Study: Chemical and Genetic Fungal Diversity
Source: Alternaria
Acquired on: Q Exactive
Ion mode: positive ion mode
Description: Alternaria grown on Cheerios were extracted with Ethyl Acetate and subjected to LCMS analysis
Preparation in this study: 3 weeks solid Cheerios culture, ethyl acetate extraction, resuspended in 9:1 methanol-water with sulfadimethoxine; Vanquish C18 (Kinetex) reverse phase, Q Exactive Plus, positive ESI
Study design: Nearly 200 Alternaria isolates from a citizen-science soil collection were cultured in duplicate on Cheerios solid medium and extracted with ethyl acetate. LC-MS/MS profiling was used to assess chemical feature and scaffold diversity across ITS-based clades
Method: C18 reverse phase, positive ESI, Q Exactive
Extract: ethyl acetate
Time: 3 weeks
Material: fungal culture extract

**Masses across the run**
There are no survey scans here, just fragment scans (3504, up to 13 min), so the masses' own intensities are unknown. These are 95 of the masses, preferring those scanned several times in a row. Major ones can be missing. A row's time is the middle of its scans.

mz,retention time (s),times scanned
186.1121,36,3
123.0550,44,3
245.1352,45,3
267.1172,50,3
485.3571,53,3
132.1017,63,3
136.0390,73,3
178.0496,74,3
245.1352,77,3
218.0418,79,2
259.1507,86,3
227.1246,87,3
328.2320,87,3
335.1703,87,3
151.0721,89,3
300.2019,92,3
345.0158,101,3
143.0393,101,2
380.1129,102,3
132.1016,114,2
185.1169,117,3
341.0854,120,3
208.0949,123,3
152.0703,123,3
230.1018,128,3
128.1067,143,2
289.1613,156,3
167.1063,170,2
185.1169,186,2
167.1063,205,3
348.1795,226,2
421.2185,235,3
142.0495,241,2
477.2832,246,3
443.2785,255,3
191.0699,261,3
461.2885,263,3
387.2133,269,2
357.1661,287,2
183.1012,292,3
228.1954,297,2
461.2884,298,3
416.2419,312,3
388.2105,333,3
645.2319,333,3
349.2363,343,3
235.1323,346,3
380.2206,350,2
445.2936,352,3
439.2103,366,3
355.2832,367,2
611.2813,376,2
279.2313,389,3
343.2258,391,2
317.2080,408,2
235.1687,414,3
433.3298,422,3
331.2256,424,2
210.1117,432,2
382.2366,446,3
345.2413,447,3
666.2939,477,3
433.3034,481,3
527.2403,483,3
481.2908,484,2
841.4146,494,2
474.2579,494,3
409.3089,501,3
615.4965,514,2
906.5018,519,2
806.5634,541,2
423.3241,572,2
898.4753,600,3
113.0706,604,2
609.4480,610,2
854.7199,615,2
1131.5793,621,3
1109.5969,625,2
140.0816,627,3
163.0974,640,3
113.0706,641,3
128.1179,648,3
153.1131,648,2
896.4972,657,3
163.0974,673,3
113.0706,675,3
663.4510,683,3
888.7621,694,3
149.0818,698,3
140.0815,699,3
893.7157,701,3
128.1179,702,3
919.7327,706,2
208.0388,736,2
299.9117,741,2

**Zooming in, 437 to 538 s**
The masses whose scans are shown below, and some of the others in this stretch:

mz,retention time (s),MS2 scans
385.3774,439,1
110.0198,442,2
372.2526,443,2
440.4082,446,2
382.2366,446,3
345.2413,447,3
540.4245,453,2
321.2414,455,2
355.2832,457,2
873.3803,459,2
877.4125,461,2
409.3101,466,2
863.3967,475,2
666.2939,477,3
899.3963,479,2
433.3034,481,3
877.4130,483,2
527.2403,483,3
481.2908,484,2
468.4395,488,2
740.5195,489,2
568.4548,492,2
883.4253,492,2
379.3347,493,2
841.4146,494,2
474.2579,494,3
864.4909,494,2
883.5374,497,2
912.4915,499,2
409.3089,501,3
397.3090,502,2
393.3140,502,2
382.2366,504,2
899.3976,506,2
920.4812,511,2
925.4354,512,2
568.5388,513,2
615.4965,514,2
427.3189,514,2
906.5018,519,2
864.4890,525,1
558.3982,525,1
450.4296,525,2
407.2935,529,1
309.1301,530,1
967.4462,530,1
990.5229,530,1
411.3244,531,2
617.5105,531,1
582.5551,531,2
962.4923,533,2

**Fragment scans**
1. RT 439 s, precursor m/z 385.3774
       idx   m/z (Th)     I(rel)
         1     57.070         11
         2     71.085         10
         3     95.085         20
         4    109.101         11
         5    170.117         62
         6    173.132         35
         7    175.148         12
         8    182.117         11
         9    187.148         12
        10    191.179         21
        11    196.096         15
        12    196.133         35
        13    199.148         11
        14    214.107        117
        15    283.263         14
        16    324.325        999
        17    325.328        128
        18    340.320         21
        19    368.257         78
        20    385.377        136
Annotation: [M+H]+ of C23H48N2O2; a weak lead is N,N-dimethyl-3-(octadecanoylamino)propan-1-amine oxide, CCCCCCCCCCCCCCCCCC(=O)NCCC[N+](C)(C)[O-] or something close to it. Estimated probability 0.57.
Peak formulas, by exact mass: 170.117 C9H16NO2+; 324.325 C21H42NO+ loss of C2H7NO; 385.377 C23H49N2O2+ (precursor)

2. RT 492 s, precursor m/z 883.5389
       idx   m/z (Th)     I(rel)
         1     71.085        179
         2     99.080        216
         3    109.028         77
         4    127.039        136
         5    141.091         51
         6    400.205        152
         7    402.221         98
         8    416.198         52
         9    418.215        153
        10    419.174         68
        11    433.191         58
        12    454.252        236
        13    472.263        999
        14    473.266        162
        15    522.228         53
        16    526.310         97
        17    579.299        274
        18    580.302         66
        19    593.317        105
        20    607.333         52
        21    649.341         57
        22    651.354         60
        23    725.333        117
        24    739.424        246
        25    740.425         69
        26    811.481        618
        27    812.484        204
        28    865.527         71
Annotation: Low-mass fragments fit 141.091 C8H13O2+, 127.039 C6H7O3+, 109.028 C6H5O2+, 99.080 C6H11O+, 71.085 C5H11+.

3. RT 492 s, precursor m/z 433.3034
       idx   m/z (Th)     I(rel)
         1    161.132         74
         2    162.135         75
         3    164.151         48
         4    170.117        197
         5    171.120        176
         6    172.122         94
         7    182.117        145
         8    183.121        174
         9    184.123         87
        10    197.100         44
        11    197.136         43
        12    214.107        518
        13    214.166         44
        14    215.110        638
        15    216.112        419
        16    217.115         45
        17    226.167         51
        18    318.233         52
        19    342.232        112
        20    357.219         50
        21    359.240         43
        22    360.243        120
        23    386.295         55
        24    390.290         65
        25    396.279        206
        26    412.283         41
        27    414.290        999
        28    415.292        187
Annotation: Low-mass fragments fit 170.117 C9H16NO2+, 161.132 C12H17+.

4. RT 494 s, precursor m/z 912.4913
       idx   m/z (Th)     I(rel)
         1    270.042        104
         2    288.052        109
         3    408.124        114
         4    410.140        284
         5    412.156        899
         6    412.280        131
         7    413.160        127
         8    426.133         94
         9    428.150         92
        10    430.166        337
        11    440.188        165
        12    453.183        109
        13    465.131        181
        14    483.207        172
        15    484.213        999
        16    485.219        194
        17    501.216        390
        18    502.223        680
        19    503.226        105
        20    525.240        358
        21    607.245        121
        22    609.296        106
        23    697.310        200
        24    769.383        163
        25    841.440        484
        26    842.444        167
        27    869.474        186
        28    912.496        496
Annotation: Unknown.

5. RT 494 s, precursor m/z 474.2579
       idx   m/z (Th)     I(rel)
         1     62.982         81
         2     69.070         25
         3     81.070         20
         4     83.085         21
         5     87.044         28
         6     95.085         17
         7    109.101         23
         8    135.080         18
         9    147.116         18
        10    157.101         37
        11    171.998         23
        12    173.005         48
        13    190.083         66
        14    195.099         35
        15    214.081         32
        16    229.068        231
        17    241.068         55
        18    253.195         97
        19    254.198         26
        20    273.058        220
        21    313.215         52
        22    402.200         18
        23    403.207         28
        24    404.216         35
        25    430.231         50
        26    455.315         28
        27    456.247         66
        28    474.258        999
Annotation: Tentative composition C21H42NNaO7P+. The call may need more than this one scan.

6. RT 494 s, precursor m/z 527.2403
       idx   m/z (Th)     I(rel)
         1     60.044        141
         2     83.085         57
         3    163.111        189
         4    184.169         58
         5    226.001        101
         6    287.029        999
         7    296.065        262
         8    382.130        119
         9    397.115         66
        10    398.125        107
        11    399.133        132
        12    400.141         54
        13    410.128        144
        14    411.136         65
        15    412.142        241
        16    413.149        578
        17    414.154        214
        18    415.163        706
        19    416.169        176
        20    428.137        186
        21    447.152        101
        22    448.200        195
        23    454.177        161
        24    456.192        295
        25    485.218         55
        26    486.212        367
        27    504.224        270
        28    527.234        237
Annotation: Low-mass fragments fit 163.111 C11H15O+, 83.085 C6H11+, 60.044 C2H6NO+.

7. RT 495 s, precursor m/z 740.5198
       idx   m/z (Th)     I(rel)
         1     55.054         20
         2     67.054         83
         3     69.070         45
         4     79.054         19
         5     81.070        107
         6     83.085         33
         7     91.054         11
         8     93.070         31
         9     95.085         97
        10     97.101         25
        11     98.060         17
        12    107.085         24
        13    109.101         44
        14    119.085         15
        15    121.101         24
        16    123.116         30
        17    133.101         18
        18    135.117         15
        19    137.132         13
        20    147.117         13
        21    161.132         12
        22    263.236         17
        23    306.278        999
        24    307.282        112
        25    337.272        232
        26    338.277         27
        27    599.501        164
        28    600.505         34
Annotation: Ion C41H75NO8P+, likely [M+H]+ of C41H74NO8P; structure open. Estimated probability 0.99. Likely class: Glycerophospholipids.
Peak formulas, by exact mass: 67.054 C5H7+; 69.070 C5H9+; 81.070 C6H9+; 95.085 C7H11+; 109.101 C8H13+; 306.278 C20H36NO+; 337.272 C21H37O3+; 599.501 C39H67O4+

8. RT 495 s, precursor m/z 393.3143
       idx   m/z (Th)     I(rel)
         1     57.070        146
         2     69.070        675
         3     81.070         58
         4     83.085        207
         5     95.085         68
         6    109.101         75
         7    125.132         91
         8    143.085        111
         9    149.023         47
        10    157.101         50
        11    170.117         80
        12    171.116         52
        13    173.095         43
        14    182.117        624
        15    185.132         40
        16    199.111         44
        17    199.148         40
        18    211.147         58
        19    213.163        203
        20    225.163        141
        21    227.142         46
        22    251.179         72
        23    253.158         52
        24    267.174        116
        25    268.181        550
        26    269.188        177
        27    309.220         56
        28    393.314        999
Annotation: Ion formula C28H41O+; adduct and structure open. A better scan would help confirm this. Estimated probability 0.94.
Peak formulas, by exact mass: 57.070 C4H9+; 69.070 C5H9+; 81.070 C6H9+; 83.085 C6H11+; 95.085 C7H11+; 109.101 C8H13+; 125.132 C9H17+; 143.085 C11H11+; 157.101 C12H13+; 171.116 C13H15+; 173.095 C12H13O+; 185.132 C14H17+; 199.111 C14H15O+; 199.148 C15H19+; 211.147 C16H19+; 213.163 C16H21+; 225.163 C17H21+; 227.142 C16H19O+; 251.179 C19H23+; 253.158 C18H21O+; 267.174 C19H23O+; 268.181 C19H24O+•; 309.220 C22H29O+ loss of C6H12; 393.314 C28H41O+ (precursor)

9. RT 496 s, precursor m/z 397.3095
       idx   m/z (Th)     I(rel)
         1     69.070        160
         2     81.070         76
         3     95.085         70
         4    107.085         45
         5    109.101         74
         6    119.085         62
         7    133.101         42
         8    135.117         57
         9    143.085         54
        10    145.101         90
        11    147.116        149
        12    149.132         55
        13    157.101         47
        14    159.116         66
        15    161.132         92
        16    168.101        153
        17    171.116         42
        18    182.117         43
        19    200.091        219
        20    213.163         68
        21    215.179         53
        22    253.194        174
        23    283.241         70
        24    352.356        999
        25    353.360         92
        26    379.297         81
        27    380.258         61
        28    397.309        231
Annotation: Ion formula C27H41O2+; adduct and structure open.

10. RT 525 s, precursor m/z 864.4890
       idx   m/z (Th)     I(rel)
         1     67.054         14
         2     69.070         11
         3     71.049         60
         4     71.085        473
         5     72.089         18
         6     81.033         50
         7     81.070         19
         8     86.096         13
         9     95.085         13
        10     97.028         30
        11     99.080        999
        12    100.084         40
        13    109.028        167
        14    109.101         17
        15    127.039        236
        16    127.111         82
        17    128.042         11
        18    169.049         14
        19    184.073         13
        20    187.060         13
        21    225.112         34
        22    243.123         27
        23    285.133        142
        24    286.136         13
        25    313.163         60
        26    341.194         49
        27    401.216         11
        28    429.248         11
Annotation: Low-mass fragments fit 127.111 C8H15O+, 127.039 C6H7O3+, 109.028 C6H5O2+, 99.080 C6H11O+, 71.085 C5H11+, 71.049 C4H7O+.

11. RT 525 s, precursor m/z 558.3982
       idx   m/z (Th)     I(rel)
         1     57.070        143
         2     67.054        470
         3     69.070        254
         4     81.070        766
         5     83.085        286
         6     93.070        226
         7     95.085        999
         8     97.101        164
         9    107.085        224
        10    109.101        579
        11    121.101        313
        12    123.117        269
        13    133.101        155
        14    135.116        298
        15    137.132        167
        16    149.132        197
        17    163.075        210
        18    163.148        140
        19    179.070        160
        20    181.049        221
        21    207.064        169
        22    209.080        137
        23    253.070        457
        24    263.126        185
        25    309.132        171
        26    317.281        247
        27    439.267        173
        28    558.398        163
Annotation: Ion C30H56NO8+, likely [M+NH4]+ of C30H52O8; structure open. Estimated probability 0.90.
Peak formulas, by exact mass: 57.070 C4H9+; 67.054 C5H7+; 69.070 C5H9+; 81.070 C6H9+; 83.085 C6H11+; 93.070 C7H9+; 95.085 C7H11+; 97.101 C7H13+; 107.085 C8H11+; 109.101 C8H13+; 121.101 C9H13+; 123.117 C9H15+; 133.101 C10H13+; 135.116 C10H15+; 137.132 C10H17+; 149.132 C11H17+; 163.075 C10H11O2+; 163.148 C12H19+; 179.070 C10H11O3+; 181.049 C9H9O4+; 207.064 C11H11O4+; 209.080 C11H13O4+; 253.070 C12H13O6+; 263.126 C15H19O4+; 558.398 C30H56NO8+ (precursor)

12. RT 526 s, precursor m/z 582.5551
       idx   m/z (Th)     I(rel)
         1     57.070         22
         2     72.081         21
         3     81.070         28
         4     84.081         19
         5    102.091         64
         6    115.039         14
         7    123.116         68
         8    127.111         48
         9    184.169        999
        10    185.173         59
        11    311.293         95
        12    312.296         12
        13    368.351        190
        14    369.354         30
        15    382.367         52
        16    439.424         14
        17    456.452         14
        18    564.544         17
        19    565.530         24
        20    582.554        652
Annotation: Tentative composition C35H72N3O3+. A better scan would help confirm this. Estimated probability 0.72.
Peak formulas, by exact mass: 102.091 C5H12NO+; 123.116 C9H15+; 127.111 C8H15O+; 184.169 C11H22NO+; 311.293 C20H39O2+; 368.351 C23H46NO2+; 382.367 C24H48NO2+; 582.554 C35H72N3O3+ (precursor)

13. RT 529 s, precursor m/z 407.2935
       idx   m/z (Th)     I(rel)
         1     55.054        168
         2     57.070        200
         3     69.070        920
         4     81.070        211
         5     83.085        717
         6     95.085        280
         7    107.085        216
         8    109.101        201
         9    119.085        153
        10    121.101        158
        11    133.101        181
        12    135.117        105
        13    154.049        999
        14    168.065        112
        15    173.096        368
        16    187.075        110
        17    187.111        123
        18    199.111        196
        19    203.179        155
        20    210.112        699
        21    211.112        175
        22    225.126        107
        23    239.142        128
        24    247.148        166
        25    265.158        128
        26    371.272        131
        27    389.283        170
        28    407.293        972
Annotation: Ion C28H39O2+, likely [M+H]+ of C28H38O2; structure open. A better scan would help confirm this. Estimated probability 0.74.
Peak formulas, by exact mass: 55.054 C4H7+; 57.070 C4H9+; 69.070 C5H9+; 81.070 C6H9+; 83.085 C6H11+; 95.085 C7H11+; 107.085 C8H11+; 109.101 C8H13+; 119.085 C9H11+; 121.101 C9H13+; 133.101 C10H13+; 135.117 C10H15+; 173.096 C12H13O+; 187.075 C12H11O2+; 187.111 C13H15O+; 199.111 C14H15O+; 203.179 C15H23+; 211.112 C15H15O+; 225.126 C16H17O+; 239.142 C17H19O+; 247.148 C19H19+; 265.158 C19H21O+; 371.272 C28H35+ loss of 2 H2O; 389.283 C28H37O+ loss of H2O; 407.293 C28H39O2+ (precursor)

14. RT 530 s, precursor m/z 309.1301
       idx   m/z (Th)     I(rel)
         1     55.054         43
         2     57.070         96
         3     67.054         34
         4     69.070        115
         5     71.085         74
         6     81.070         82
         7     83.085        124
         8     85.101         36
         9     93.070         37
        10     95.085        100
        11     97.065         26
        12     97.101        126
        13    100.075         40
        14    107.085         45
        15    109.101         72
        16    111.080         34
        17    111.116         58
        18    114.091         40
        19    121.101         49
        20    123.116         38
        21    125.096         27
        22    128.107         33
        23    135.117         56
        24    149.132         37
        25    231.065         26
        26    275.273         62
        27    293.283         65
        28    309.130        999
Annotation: Tentative composition C14H22NaO6+. A better scan would help confirm this. Estimated probability 0.73.
Peak formulas, by exact mass: 55.054 C4H7+; 57.070 C4H9+; 67.054 C5H7+; 69.070 C5H9+; 71.085 C5H11+; 81.070 C6H9+; 83.085 C6H11+; 85.101 C6H13+; 93.070 C7H9+; 95.085 C7H11+; 97.065 C6H9O+; 97.101 C7H13+; 107.085 C8H11+; 109.101 C8H13+; 111.080 C7H11O+; 111.116 C8H15+; 121.101 C9H13+; 123.116 C9H15+; 125.096 C8H13O+; 135.117 C10H15+; 149.132 C11H17+; 309.130 C14H22NaO6+ (precursor)

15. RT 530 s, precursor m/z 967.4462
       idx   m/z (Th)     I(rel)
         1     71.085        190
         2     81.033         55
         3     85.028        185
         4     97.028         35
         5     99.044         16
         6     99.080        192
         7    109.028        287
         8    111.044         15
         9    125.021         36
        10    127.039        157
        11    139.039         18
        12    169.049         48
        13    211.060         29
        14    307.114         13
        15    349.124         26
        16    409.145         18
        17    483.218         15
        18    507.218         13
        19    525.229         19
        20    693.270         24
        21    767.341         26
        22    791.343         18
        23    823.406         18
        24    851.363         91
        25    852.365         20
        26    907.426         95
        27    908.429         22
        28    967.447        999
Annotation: Tentative composition C46H72NaO20+. Estimated probability 0.64.
Peak formulas, by exact mass: 71.085 C5H11+; 81.033 C5H5O+; 85.028 C4H5O2+; 97.028 C5H5O2+; 99.044 C5H7O2+; 99.080 C6H11O+; 109.028 C6H5O2+; 111.044 C6H7O2+; 125.021 C4H6NaO3+; 127.039 C6H7O3+; 139.039 C7H7O3+; 169.049 C8H9O4+; 211.060 C10H11O5+; 307.114 C14H20NaO6+; 349.124 C16H22NaO7+; 409.145 C18H26NaO9+; 483.218 C22H36NaO10+; 507.218 C24H36NaO10+; 693.270 C32H46NaO15+; 791.343 C38H56NaO16+; 851.363 C40H60NaO18+; 907.426 C44H68NaO18+ loss of C2H4O2; 967.447 C46H72NaO20+ (precursor)

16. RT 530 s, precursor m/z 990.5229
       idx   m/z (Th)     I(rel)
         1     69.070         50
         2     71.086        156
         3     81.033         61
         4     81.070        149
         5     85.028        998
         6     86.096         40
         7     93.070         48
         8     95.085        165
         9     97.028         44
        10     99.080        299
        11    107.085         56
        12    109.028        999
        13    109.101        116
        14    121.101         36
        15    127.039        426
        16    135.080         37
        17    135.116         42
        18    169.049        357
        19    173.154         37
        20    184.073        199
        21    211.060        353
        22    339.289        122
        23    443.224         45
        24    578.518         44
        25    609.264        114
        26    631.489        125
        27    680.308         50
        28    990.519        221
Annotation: Tentative composition C48H80NO20+. Estimated probability 0.51.
Peak formulas, by exact mass: 69.070 C5H9+; 71.086 C5H11+; 81.033 C5H5O+; 81.070 C6H9+; 85.028 C4H5O2+; 93.070 C7H9+; 95.085 C7H11+; 97.028 C5H5O2+; 99.080 C6H11O+; 107.085 C8H11+; 109.028 C6H5O2+; 109.101 C8H13+; 127.039 C6H7O3+; 135.116 C10H15+; 169.049 C8H9O4+; 211.060 C10H11O5+; 339.289 C21H39O3+; 990.519 C48H80NO20+ (precursor)

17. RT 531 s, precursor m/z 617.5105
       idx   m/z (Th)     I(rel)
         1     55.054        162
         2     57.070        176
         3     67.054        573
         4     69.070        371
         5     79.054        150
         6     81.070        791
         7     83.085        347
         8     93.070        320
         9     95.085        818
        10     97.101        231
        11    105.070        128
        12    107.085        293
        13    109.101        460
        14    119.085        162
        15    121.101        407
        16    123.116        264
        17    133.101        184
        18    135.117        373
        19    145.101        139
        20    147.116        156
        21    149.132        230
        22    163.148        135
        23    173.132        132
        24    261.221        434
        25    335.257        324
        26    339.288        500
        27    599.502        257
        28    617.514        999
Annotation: Tentative composition C39H69O5+.
Peak formulas, by exact mass: 55.054 C4H7+; 57.070 C4H9+; 67.054 C5H7+; 69.070 C5H9+; 79.054 C6H7+; 81.070 C6H9+; 83.085 C6H11+; 93.070 C7H9+; 95.085 C7H11+; 97.101 C7H13+; 105.070 C8H9+; 107.085 C8H11+; 109.101 C8H13+; 119.085 C9H11+; 121.101 C9H13+; 123.116 C9H15+; 133.101 C10H13+; 135.117 C10H15+; 145.101 C11H13+; 147.116 C11H15+; 149.132 C11H17+; 163.148 C12H19+; 173.132 C13H17+; 261.221 C18H29O+; 335.257 C21H35O3+; 339.288 C21H39O3+; 599.502 C39H67O4+ loss of H2O; 617.514 C39H69O5+ (precursor)

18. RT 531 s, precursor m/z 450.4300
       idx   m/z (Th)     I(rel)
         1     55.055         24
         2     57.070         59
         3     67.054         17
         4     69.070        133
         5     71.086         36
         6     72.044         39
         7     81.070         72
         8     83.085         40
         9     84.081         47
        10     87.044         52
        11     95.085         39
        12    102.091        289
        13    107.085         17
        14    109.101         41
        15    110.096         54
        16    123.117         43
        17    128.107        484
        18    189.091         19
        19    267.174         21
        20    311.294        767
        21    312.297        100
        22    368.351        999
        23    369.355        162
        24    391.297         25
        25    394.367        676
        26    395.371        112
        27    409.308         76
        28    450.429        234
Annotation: Ion formula C29H56NO2+; adduct and structure open. A better scan would help confirm this. Estimated probability 0.91.
Peak formulas, by exact mass: 57.070 C4H9+; 69.070 C5H9+; 81.070 C6H9+; 83.085 C6H11+; 84.081 C5H10N+; 87.044 C4H7O2+; 102.091 C5H12NO+; 109.101 C8H13+; 110.096 C7H12N+; 123.117 C9H15+; 128.107 C7H14NO+; 311.294 C20H39O2+; 368.351 C23H46NO2+ loss of C6H10; 394.367 C25H48NO2+ loss of C4H8; 450.429 C29H56NO2+ (precursor)

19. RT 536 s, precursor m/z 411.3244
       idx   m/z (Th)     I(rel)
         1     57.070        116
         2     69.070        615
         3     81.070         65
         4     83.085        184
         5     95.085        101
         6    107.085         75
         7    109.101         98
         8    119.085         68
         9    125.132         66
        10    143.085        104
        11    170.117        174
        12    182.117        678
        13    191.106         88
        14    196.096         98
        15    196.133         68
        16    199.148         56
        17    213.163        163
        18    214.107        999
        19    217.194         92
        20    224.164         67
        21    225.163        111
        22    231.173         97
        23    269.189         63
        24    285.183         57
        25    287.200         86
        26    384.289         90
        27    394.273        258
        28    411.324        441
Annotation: Ion formula C28H43O2+; adduct and structure open. A better scan would help confirm this. Much of the strong signal is not assigned to this ion.

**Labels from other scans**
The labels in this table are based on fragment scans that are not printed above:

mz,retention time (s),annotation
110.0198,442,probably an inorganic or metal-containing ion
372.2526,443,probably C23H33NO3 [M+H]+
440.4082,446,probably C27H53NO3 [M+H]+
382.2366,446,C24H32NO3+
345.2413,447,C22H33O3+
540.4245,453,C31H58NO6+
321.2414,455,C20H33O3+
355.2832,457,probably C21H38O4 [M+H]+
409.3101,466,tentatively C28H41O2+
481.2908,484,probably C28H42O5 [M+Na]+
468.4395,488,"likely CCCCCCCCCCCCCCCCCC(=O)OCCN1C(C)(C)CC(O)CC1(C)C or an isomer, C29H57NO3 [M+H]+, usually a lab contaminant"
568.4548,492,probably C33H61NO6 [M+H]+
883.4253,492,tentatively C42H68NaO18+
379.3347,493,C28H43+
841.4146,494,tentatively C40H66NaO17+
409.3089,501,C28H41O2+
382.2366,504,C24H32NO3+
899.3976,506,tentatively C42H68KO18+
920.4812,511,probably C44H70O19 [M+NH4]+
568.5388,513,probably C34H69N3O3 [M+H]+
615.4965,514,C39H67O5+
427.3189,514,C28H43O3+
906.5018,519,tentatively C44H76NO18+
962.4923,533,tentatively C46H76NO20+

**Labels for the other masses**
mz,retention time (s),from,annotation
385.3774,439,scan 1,"tentatively N,N-dimethyl-3-(octadecanoylamino)propan-1-amine oxide or an isomer, C23H48N2O2 [M+H]+, usually a lab contaminant"
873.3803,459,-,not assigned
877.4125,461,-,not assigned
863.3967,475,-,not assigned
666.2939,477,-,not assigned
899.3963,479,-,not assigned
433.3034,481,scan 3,not assigned
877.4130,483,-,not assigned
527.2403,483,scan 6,not assigned
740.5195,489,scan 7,probably C41H74NO8P [M+H]+
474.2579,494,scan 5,tentatively C21H42NNaO7P+
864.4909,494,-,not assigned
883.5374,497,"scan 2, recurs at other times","not assigned (perhaps background, or a peak's tail)"
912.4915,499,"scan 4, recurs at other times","not assigned (perhaps background, or a peak's tail)"
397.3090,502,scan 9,probably C27H41O2+
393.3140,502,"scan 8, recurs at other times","probably C28H41O+ (perhaps background, or a peak's tail)"
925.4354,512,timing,probably [M+Na]+ of the molecule that gives 920.4812 (C44H70O19)
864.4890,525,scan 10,not assigned
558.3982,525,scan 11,probably C30H52O8 [M+NH4]+
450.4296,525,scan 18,probably C29H56NO2+
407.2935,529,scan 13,probably C28H38O2 [M+H]+
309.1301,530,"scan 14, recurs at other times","tentatively C14H22NaO6+ (perhaps background, or a peak's tail)"
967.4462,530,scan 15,tentatively C46H72NaO20+
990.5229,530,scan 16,tentatively C48H80NO20+
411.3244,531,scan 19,probably C28H43O2+ (the spectrum may be mixed)
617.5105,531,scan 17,tentatively C39H69O5+
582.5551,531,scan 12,tentatively C35H72N3O3+

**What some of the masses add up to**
- At 511 s, 2 masses probably come from one molecule, C44H70O19: 920.4812 [M+NH4]+ and 925.4354 [M+Na]+.